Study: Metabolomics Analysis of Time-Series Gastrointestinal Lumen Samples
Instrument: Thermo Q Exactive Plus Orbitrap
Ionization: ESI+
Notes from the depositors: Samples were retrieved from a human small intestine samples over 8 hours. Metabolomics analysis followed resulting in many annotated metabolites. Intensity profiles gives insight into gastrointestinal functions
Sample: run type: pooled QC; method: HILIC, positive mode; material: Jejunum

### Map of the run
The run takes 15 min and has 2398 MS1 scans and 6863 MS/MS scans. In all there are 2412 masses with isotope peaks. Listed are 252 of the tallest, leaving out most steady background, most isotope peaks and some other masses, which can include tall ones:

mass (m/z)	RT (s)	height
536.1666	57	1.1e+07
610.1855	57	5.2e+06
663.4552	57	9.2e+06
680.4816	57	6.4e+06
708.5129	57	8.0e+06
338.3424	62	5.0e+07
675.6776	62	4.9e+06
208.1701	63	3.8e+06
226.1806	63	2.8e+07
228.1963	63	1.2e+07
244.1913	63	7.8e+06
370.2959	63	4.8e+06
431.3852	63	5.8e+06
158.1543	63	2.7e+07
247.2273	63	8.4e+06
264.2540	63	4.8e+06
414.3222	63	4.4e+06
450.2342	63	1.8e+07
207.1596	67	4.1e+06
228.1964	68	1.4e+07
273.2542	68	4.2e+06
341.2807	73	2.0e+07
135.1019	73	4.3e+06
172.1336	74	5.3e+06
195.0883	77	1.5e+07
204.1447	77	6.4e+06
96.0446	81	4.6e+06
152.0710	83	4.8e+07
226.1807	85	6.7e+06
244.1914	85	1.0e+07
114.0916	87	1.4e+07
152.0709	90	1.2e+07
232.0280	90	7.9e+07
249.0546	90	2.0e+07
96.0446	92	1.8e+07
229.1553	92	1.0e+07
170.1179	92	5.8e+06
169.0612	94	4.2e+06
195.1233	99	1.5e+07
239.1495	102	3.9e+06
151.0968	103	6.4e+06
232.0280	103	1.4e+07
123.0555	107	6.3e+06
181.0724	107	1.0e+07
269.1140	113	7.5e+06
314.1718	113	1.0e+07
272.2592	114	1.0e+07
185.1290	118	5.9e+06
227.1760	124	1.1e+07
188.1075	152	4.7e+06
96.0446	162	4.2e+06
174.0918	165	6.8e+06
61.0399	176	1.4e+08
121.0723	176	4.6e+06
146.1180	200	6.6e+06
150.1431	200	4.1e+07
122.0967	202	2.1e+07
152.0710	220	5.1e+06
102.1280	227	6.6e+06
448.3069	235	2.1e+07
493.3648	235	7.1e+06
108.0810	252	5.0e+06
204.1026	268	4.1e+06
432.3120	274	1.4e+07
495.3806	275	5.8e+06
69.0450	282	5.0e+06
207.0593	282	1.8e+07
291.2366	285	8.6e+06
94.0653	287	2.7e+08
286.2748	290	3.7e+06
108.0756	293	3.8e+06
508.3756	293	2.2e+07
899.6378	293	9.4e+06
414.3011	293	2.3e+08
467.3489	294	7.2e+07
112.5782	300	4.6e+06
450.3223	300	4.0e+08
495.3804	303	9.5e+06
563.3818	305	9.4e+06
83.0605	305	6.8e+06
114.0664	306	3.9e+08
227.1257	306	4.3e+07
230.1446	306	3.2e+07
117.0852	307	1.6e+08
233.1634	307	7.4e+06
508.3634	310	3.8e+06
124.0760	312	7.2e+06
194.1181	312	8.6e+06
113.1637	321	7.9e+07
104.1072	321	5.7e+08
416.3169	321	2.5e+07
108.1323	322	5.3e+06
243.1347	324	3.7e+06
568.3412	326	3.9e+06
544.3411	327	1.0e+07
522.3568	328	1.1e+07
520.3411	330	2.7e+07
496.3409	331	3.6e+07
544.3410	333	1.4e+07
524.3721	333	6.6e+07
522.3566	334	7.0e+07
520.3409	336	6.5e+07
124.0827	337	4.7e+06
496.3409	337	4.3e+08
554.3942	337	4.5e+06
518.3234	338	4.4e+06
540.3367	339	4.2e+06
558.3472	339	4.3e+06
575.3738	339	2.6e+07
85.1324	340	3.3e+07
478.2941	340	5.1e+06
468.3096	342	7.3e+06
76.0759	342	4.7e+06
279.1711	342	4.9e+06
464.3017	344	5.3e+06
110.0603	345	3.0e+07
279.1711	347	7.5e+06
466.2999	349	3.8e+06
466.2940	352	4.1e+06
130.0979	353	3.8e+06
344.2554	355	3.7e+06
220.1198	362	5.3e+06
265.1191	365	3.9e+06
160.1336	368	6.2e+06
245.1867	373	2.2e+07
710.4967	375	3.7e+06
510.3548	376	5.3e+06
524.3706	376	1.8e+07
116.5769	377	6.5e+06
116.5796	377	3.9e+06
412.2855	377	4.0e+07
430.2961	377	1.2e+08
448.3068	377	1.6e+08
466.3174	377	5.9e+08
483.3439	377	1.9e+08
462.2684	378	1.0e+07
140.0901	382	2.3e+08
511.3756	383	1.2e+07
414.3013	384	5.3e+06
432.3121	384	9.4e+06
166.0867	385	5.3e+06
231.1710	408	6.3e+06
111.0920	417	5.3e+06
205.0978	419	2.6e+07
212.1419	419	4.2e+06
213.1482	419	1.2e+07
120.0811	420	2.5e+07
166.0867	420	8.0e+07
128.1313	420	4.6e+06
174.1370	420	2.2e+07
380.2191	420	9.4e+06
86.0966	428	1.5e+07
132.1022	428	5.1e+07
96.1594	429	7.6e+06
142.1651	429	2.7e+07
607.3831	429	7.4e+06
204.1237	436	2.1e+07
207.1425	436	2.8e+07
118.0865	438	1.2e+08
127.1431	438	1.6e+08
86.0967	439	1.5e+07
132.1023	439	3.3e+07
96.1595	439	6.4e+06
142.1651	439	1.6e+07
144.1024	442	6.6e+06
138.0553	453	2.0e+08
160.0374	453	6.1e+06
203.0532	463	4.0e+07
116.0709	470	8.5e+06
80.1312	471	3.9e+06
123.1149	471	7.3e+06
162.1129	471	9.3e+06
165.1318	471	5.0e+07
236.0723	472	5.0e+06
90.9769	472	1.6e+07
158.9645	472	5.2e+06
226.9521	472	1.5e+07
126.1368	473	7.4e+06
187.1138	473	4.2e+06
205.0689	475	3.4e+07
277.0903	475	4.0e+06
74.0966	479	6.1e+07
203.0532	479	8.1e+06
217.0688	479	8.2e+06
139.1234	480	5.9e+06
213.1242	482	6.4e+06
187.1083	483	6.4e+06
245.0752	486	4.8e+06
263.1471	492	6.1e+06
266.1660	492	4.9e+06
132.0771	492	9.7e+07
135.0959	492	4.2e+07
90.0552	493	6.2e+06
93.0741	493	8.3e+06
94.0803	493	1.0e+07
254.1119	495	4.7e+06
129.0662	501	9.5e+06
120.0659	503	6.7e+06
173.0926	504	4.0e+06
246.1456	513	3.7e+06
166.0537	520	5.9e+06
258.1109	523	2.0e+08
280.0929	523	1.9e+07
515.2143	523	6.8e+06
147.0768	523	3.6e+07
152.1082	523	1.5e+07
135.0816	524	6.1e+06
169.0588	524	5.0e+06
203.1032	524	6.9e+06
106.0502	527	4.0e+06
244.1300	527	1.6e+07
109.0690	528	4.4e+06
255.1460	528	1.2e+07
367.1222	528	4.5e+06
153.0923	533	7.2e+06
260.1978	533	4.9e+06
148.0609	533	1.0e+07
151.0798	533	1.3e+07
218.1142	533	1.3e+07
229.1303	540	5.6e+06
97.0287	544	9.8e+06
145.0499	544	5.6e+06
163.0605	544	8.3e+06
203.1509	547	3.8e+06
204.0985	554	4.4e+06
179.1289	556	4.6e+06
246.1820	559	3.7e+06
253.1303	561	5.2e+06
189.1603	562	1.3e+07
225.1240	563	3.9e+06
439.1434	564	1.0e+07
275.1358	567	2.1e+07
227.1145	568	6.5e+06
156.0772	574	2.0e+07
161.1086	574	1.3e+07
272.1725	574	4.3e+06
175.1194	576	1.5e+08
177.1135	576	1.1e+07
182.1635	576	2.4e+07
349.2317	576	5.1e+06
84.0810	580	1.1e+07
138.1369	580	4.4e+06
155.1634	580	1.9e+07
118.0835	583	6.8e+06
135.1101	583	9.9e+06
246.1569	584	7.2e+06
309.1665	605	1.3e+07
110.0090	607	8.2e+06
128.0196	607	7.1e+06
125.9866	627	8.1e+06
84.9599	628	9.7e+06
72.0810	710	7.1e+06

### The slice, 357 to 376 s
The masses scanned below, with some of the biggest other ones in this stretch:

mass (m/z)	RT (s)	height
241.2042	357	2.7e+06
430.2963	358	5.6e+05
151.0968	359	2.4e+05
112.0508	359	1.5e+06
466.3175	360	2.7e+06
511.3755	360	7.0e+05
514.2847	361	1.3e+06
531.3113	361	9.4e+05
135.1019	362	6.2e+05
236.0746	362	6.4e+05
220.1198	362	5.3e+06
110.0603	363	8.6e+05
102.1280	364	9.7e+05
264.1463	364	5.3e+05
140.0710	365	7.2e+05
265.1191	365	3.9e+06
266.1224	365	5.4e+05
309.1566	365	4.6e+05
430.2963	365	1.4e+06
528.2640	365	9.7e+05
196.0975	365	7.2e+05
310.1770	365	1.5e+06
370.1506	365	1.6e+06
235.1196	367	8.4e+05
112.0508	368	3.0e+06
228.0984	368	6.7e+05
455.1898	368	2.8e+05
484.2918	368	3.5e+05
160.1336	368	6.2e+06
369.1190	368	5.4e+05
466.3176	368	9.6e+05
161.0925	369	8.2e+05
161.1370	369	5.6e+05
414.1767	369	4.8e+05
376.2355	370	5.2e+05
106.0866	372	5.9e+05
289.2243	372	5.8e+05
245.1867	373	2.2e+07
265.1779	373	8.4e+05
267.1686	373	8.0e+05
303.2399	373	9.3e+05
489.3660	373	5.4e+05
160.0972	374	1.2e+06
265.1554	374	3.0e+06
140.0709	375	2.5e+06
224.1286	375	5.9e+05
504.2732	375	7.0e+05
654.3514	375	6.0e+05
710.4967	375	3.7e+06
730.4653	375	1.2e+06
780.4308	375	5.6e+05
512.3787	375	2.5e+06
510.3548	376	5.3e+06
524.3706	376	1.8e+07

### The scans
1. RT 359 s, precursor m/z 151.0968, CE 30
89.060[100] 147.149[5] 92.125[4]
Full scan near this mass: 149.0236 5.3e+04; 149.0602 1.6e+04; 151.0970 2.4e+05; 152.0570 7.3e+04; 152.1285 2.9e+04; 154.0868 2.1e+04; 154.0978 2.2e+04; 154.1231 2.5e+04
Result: Likely formula C6H14O4 ([M+H]+, ion C6H15O4+).
Peak formulas, by exact mass: 89.060 C4H9O2+
Possible structures for C6H14O4 [M+H]+ (probability): 41% Triethylene glycol, OCCOCCOCCO; 59% none of these

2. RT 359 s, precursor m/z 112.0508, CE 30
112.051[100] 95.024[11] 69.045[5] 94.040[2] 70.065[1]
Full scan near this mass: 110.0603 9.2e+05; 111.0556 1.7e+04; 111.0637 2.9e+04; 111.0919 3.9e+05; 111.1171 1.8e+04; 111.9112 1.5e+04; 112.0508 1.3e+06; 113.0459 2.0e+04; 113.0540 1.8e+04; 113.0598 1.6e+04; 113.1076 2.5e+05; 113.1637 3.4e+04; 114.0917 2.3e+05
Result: [M+H]+ of C4H5N3O, probably Cytosine, N=c1ccnc(O)[nH]1. Class: Diazines.
Peak formulas, by exact mass: 112.051 C4H6N3O+ precursor; 95.024 C4H3N2O+; 94.040 C4H4N3+; 69.045 C3H5N2+
Possible structures for C4H5N3O [M+H]+ (probability): 75% Cytosine, N=c1ccnc(O)[nH]1; 25% none of these

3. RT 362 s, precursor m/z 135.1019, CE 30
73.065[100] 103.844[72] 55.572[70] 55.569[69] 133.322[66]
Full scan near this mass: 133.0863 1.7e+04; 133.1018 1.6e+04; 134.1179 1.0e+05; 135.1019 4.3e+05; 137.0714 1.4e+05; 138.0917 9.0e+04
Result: Ion formula C6H15O3+; adduct and structure open. A better scan would help confirm this. Some main peaks are unassigned, so the spectrum may be mixed.

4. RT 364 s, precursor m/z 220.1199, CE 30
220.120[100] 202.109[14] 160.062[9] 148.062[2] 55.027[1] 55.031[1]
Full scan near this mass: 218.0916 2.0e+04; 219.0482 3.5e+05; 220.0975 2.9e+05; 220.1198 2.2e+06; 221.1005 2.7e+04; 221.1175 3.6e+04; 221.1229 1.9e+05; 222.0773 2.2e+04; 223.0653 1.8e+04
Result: [M+H]+ of C10H13N5O; a weak lead is Zeatin, CC(=CCNc1nc[nH]c2ncnc1-2)CO or something close to it. Class: Imidazopyrimidines.
Peak formulas, by exact mass: 220.120 C10H14N5O+ precursor; 202.109 C10H12N5+; 160.062 C7H6N5+; 148.062 C6H6N5+
Possible structures for C10H13N5O [M+H]+ (probability): 47% Zeatin, CC(=CCNc1nc[nH]c2ncnc1-2)CO; 3% CC1(CCc2nc(N)c3[nH]cnc3n2)CO1 (in silico); 50% none of these

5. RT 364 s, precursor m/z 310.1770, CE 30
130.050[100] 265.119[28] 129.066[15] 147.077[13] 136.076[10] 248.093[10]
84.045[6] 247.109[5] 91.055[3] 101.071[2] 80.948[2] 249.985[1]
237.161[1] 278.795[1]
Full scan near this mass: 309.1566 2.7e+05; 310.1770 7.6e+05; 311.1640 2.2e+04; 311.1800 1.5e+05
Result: Best ion formula, uncertain: C15H24N3O4+. Class: Carboxylic acids and derivatives.
Peak formulas, by exact mass: 265.119 C13H17N2O4+; 247.109 C13H15N2O3+; 147.077 C5H11N2O3+; 136.076 C8H10NO+; 130.050 C5H8NO3+; 129.066 C5H9N2O2+; 84.045 C4H6NO+

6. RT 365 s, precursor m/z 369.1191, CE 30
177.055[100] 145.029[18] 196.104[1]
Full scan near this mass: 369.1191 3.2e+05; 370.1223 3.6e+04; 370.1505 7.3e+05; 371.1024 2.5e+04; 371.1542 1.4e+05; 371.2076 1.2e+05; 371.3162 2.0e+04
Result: [M+H]+ of C17H20O9; probably 3-O-Feruloylquinic acid, COc1cc(C=CC(=O)OC2CC(O)(C(=O)O)CC(O)C2O)ccc1O or a near isomer.
Peak formulas, by exact mass: 177.055 C10H9O3+; 145.029 C9H5O2+
Possible structures for C17H20O9 [M+H]+ (probability): 48% 3-O-Feruloylquinic acid, COc1cc(C=CC(=O)OC2CC(O)(C(=O)O)CC(O)C2O)ccc1O; 4% 4-Feruloylquinic acid, COc1cc(C=CC(=O)OC2C(O)CC(O)(C(=O)O)CC2O)ccc1O; 4% COc1cc(C=CC(=O)OC2CC(O)(OC=O)CC(O)C2O)ccc1O; 3% COc1ccc(C=CC(=O)OC2CC(O)(C(=O)O)CC(O)C2O)cc1O; 41% none of these

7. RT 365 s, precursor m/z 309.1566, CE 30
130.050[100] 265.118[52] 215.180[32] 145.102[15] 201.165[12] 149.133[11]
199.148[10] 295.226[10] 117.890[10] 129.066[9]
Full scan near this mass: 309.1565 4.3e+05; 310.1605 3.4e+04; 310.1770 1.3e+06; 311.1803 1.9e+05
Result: Best ion formula, uncertain: C14H21N4O4+. Another ion of the same compound would help confirm this.
Peak formulas, by exact mass: 265.118 C13H17N2O4+; 149.133 C11H17+; 145.102 C11H13+; 130.050 C5H8NO3+; 129.066 C5H9N2O2+

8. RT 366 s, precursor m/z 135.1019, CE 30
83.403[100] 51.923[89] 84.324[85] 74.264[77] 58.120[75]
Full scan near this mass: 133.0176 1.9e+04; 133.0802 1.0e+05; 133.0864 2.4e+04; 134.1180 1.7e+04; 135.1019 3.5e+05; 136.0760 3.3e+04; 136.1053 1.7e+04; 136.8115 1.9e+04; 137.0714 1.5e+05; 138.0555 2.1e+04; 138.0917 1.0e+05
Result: Best ion formula, uncertain: C6H15O3+. A better scan would help confirm this. Some main peaks are unassigned, so the spectrum may be mixed.

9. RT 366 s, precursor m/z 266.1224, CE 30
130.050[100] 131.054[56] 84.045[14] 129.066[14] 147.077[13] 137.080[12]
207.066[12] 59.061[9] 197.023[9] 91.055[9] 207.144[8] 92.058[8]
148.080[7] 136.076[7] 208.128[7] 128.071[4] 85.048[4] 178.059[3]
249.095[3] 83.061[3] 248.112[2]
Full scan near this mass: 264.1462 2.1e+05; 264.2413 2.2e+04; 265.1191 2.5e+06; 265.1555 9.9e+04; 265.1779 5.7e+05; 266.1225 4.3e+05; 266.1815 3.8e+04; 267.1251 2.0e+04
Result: [M+H]+ of C13H16N2O4, probably Phenylacetylglutamine, NC(=O)CCC(NC(=O)Cc1ccccc1)C(=O)O. Class: Carboxylic acids and derivatives. What was isolated is the M+1 isotope of that ion.

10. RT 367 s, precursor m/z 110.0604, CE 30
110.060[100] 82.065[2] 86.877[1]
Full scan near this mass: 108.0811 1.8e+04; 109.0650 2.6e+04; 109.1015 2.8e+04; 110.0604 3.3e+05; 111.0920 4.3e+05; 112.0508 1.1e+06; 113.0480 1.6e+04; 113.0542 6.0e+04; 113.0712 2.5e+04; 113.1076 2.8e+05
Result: [M+H]+ of C6H7NO; best candidate, uncertain: Cn1cccc1C=O. A better scan would help confirm this.
Peak formulas, by exact mass: 110.060 C6H8NO+ precursor; 82.065 C5H8N+
Possible structures for C6H7NO [M+H]+ (probability): 54% Cn1cccc1C=O; 46% none of these

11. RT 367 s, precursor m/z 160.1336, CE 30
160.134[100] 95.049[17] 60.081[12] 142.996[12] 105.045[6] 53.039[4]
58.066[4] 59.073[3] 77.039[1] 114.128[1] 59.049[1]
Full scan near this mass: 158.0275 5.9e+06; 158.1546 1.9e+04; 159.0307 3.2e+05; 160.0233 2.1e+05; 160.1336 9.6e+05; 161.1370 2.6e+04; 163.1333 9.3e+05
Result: Ion formula C8H18NO2+; adduct and structure open.

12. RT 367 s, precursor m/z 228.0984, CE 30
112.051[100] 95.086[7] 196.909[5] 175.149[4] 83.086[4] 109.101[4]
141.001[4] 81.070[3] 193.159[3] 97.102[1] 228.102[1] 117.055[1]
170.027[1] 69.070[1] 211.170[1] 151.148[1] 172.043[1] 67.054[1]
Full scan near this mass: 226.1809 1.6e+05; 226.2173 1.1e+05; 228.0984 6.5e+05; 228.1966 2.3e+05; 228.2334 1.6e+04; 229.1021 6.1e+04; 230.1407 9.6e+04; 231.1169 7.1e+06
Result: [M+H]+ of C9H13N3O4; a weak lead is Deoxycytidine, N=c1ccn(C2CC(O)C(CO)O2)c(O)n1 or something close to it.
Peak formulas, by exact mass: 112.051 C4H6N3O+; 109.101 C8H13+; 95.086 C7H11+; 83.086 C6H11+
Possible structures for C9H13N3O4 [M+H]+ (probability): 34% Deoxycytidine, N=c1ccn(C2CC(O)C(CO)O2)c(O)n1; 4% CC1OC(n2ccc(N)nc2=O)C(O)C1O; 3% Pentopyranine-C, N=c1ccn(C2OCC(O)CC2O)c(O)n1; 59% none of these

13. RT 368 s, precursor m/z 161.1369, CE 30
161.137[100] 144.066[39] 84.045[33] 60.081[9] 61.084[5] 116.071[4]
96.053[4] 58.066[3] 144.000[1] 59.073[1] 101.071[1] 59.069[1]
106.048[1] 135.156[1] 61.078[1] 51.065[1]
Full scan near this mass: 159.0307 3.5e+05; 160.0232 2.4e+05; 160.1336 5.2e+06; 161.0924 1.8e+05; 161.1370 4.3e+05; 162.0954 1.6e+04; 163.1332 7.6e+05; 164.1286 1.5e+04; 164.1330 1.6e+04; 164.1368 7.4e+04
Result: Ion formula C8H18NO2+; adduct and structure open. What was isolated is the M+1 isotope of that ion.

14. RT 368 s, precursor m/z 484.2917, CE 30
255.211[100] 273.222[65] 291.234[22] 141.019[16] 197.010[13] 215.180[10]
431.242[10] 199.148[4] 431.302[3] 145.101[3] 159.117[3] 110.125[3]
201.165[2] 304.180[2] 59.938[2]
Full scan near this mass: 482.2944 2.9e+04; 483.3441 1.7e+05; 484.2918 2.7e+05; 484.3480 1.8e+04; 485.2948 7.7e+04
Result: [M+NH4]+ of C25H38O8; probably Androsterone glucuronide, CC12CCC3C(CCC4CC(OC5OC(C(=O)O)C(O)C(O)C5O)CCC43C)C1CCC2=O or a near isomer. Class: Steroids and steroid derivatives.
Peak formulas, by exact mass: 273.222 C19H29O+; 255.211 C19H27+; 215.180 C16H23+; 141.019 C6H5O4+

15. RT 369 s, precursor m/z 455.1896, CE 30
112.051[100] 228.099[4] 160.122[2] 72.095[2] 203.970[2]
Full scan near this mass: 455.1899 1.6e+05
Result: Comes out with scan 12, and the two masses fit one molecule, C9H13N3O4, as [M+H]+ there and [2M+H]+ here. [2M+H]+ of C9H13N3O4, probably Deoxycytidine, N=c1ccn(C2CC(O)C(CO)O2)c(O)n1. Another ion of the same compound would help confirm this.
Peak formulas, by exact mass: 112.051 C4H6N3O+

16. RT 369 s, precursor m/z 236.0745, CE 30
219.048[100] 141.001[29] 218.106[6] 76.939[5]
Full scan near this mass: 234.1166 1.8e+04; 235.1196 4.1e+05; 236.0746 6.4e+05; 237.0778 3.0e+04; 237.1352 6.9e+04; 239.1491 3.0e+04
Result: Ion formula C12H14NO2S+; adduct and structure open. A better scan would help confirm this.
Peak formulas, by exact mass: 219.048 C12H11O2S+; 141.001 C6H5O2S+

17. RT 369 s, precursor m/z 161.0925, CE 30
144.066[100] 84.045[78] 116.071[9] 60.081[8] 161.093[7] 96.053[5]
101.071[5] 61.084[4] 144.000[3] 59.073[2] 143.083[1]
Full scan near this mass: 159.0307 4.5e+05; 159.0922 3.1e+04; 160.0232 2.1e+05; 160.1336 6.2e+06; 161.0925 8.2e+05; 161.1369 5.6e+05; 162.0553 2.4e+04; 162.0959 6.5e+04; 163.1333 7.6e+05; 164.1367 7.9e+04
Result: [M+H]+ of C6H12N2O3; best candidate, uncertain: Methyl 2,5-diamino-5-oxopentanoate, COC(=O)C(N)CCC(N)=O. Class: Carboxylic acids and derivatives.
Peak formulas, by exact mass: 161.093 C6H13N2O3+ precursor; 144.066 C6H10NO3+; 116.071 C5H10NO2+; 101.071 C4H9N2O+; 84.045 C4H6NO+; 60.081 C3H10N+
Possible structures for C6H12N2O3 [M+H]+ (probability): 63% Methyl 2,5-diamino-5-oxopentanoate, COC(=O)C(N)CCC(N)=O; 37% none of these

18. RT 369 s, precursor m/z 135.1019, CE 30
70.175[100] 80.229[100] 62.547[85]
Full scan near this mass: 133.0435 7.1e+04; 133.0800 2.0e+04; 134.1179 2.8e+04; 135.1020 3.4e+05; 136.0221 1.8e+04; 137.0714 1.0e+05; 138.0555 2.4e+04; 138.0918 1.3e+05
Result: Ion formula C6H15O3+; adduct and structure open. A better scan would help confirm this. Some main peaks are unassigned, so the spectrum may be mixed.

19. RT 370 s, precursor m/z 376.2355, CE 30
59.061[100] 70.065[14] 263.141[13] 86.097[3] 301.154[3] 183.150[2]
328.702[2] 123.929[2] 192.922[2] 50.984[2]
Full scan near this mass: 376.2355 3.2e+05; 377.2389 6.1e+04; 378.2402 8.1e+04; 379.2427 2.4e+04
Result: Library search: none. Candidate ion formulas, none certain: C19H30N5O3+ 0.29. Fragments with one fitting formula: 70.065 C4H8N+, 59.061 C2H7N2+.

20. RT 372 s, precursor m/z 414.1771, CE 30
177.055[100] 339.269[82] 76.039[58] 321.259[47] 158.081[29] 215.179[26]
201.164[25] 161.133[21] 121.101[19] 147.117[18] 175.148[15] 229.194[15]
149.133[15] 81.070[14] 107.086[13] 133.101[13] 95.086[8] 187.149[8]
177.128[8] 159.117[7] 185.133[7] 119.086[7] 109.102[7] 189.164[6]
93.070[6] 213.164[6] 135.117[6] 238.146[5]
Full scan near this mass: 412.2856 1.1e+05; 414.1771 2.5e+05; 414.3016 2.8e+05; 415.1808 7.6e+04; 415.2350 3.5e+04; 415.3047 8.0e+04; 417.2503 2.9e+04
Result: Best ion formula, uncertain: C19H28NO9+. A better scan would help confirm this. The spectrum may be mixed.
Peak formulas, by exact mass: 215.179 C16H23+; 213.164 C16H21+; 201.164 C15H21+; 189.164 C14H21+; 187.149 C14H19+; 185.133 C14H17+; 177.128 C12H17O+; 177.055 C10H9O3+; 175.148 C13H19+; 161.133 C12H17+; 159.117 C12H15+; 158.081 C7H12NO3+; 149.133 C11H17+; 147.117 C11H15+; 135.117 C10H15+; 133.101 C10H13+; 121.101 C9H13+; 119.086 C9H11+; 109.102 C8H13+; 107.086 C8H11+; 95.086 C7H11+; 93.070 C7H9+; 81.070 C6H9+

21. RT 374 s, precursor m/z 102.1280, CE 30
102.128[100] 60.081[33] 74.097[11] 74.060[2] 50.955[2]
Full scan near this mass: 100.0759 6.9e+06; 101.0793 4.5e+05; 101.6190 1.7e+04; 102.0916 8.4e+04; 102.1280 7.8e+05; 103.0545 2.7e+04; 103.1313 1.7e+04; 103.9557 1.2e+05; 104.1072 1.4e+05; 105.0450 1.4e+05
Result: Ion formula C6H16N+; adduct and structure open. Class: Organonitrogen compounds.
Peak formulas, by exact mass: 102.128 C6H16N+ precursor; 74.097 C4H12N+; 60.081 C3H10N+

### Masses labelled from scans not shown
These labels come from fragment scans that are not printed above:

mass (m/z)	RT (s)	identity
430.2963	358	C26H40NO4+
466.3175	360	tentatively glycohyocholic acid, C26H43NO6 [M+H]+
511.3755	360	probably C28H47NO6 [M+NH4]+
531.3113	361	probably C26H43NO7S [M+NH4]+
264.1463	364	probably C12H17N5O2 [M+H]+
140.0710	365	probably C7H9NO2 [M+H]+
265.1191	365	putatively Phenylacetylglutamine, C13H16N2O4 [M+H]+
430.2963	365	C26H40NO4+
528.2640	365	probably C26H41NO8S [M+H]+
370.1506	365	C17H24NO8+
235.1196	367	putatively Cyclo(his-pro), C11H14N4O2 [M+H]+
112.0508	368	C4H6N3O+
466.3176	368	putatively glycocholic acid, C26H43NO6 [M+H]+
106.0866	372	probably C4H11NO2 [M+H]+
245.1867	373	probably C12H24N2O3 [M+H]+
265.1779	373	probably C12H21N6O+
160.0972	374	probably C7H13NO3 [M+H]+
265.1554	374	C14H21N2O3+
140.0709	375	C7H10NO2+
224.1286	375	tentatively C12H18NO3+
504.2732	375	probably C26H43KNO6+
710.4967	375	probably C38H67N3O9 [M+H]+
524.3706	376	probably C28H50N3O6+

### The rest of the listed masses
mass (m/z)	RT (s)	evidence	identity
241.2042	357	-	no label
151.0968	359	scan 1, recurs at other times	probably C6H14O4 [M+H]+ (perhaps background, or a peak's tail)
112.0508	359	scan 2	likely Cytosine, C4H5N3O [M+H]+
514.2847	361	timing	probably [M+H]+ of the molecule that gives 531.3113 (C26H43NO7S)
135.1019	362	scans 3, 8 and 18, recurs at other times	probably C6H15O3+ (the spectrum may be mixed) (perhaps background, or a peak's tail)
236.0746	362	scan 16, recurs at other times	probably C12H14NO2S+ (perhaps background, or a peak's tail)
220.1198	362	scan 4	tentatively Zeatin or an isomer, C10H13N5O [M+H]+
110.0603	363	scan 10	tentatively Cn1cccc1C=O, C6H7NO [M+H]+
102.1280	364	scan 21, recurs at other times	C6H16N+ (perhaps background, or a peak's tail)
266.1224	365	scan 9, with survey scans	probably an isotope peak of 265.1191
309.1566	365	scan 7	tentatively C14H21N4O4+
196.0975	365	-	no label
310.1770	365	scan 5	tentatively C15H24N3O4+
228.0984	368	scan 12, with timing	probably [M+H]+ of the molecule that gives 455.1898 (likely Deoxycytidine)
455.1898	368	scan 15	likely Deoxycytidine, C9H13N3O4 [2M+H]+
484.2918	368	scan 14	likely Androsterone glucuronide or an isomer, C25H38O8 [M+NH4]+
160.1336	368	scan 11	probably C8H18NO2+
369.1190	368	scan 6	likely 3-O-Feruloylquinic acid or an isomer, C17H20O9 [M+H]+
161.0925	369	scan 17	tentatively Methyl 2,5-diamino-5-oxopentanoate, C6H12N2O3 [M+H]+
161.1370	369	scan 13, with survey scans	probably an isotope peak of 160.1336
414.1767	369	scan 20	tentatively C19H28NO9+ (the spectrum may be mixed)
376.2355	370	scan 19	no label
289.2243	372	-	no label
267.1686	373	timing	probably [M+Na]+ of the molecule that gives 245.1867 (C12H24N2O3)
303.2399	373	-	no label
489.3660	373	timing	probably [2M+H]+ of the molecule that gives 245.1867 (C12H24N2O3)
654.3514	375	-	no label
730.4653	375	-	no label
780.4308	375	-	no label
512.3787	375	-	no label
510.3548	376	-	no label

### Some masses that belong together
- At 361 s, 2 masses probably come from one molecule, C26H43NO7S: 531.3113 [M+NH4]+ and 514.2847 [M+H]+.
- At 368 s, 2 masses probably come from one molecule, likely Deoxycytidine (C9H13N3O4): 455.1898 [2M+H]+ and 228.0984 [M+H]+.
- At 373 s, 3 masses probably come from one molecule, C12H24N2O3: 245.1867 [M+H]+, 267.1686 [M+Na]+ and 489.3660 [2M+H]+.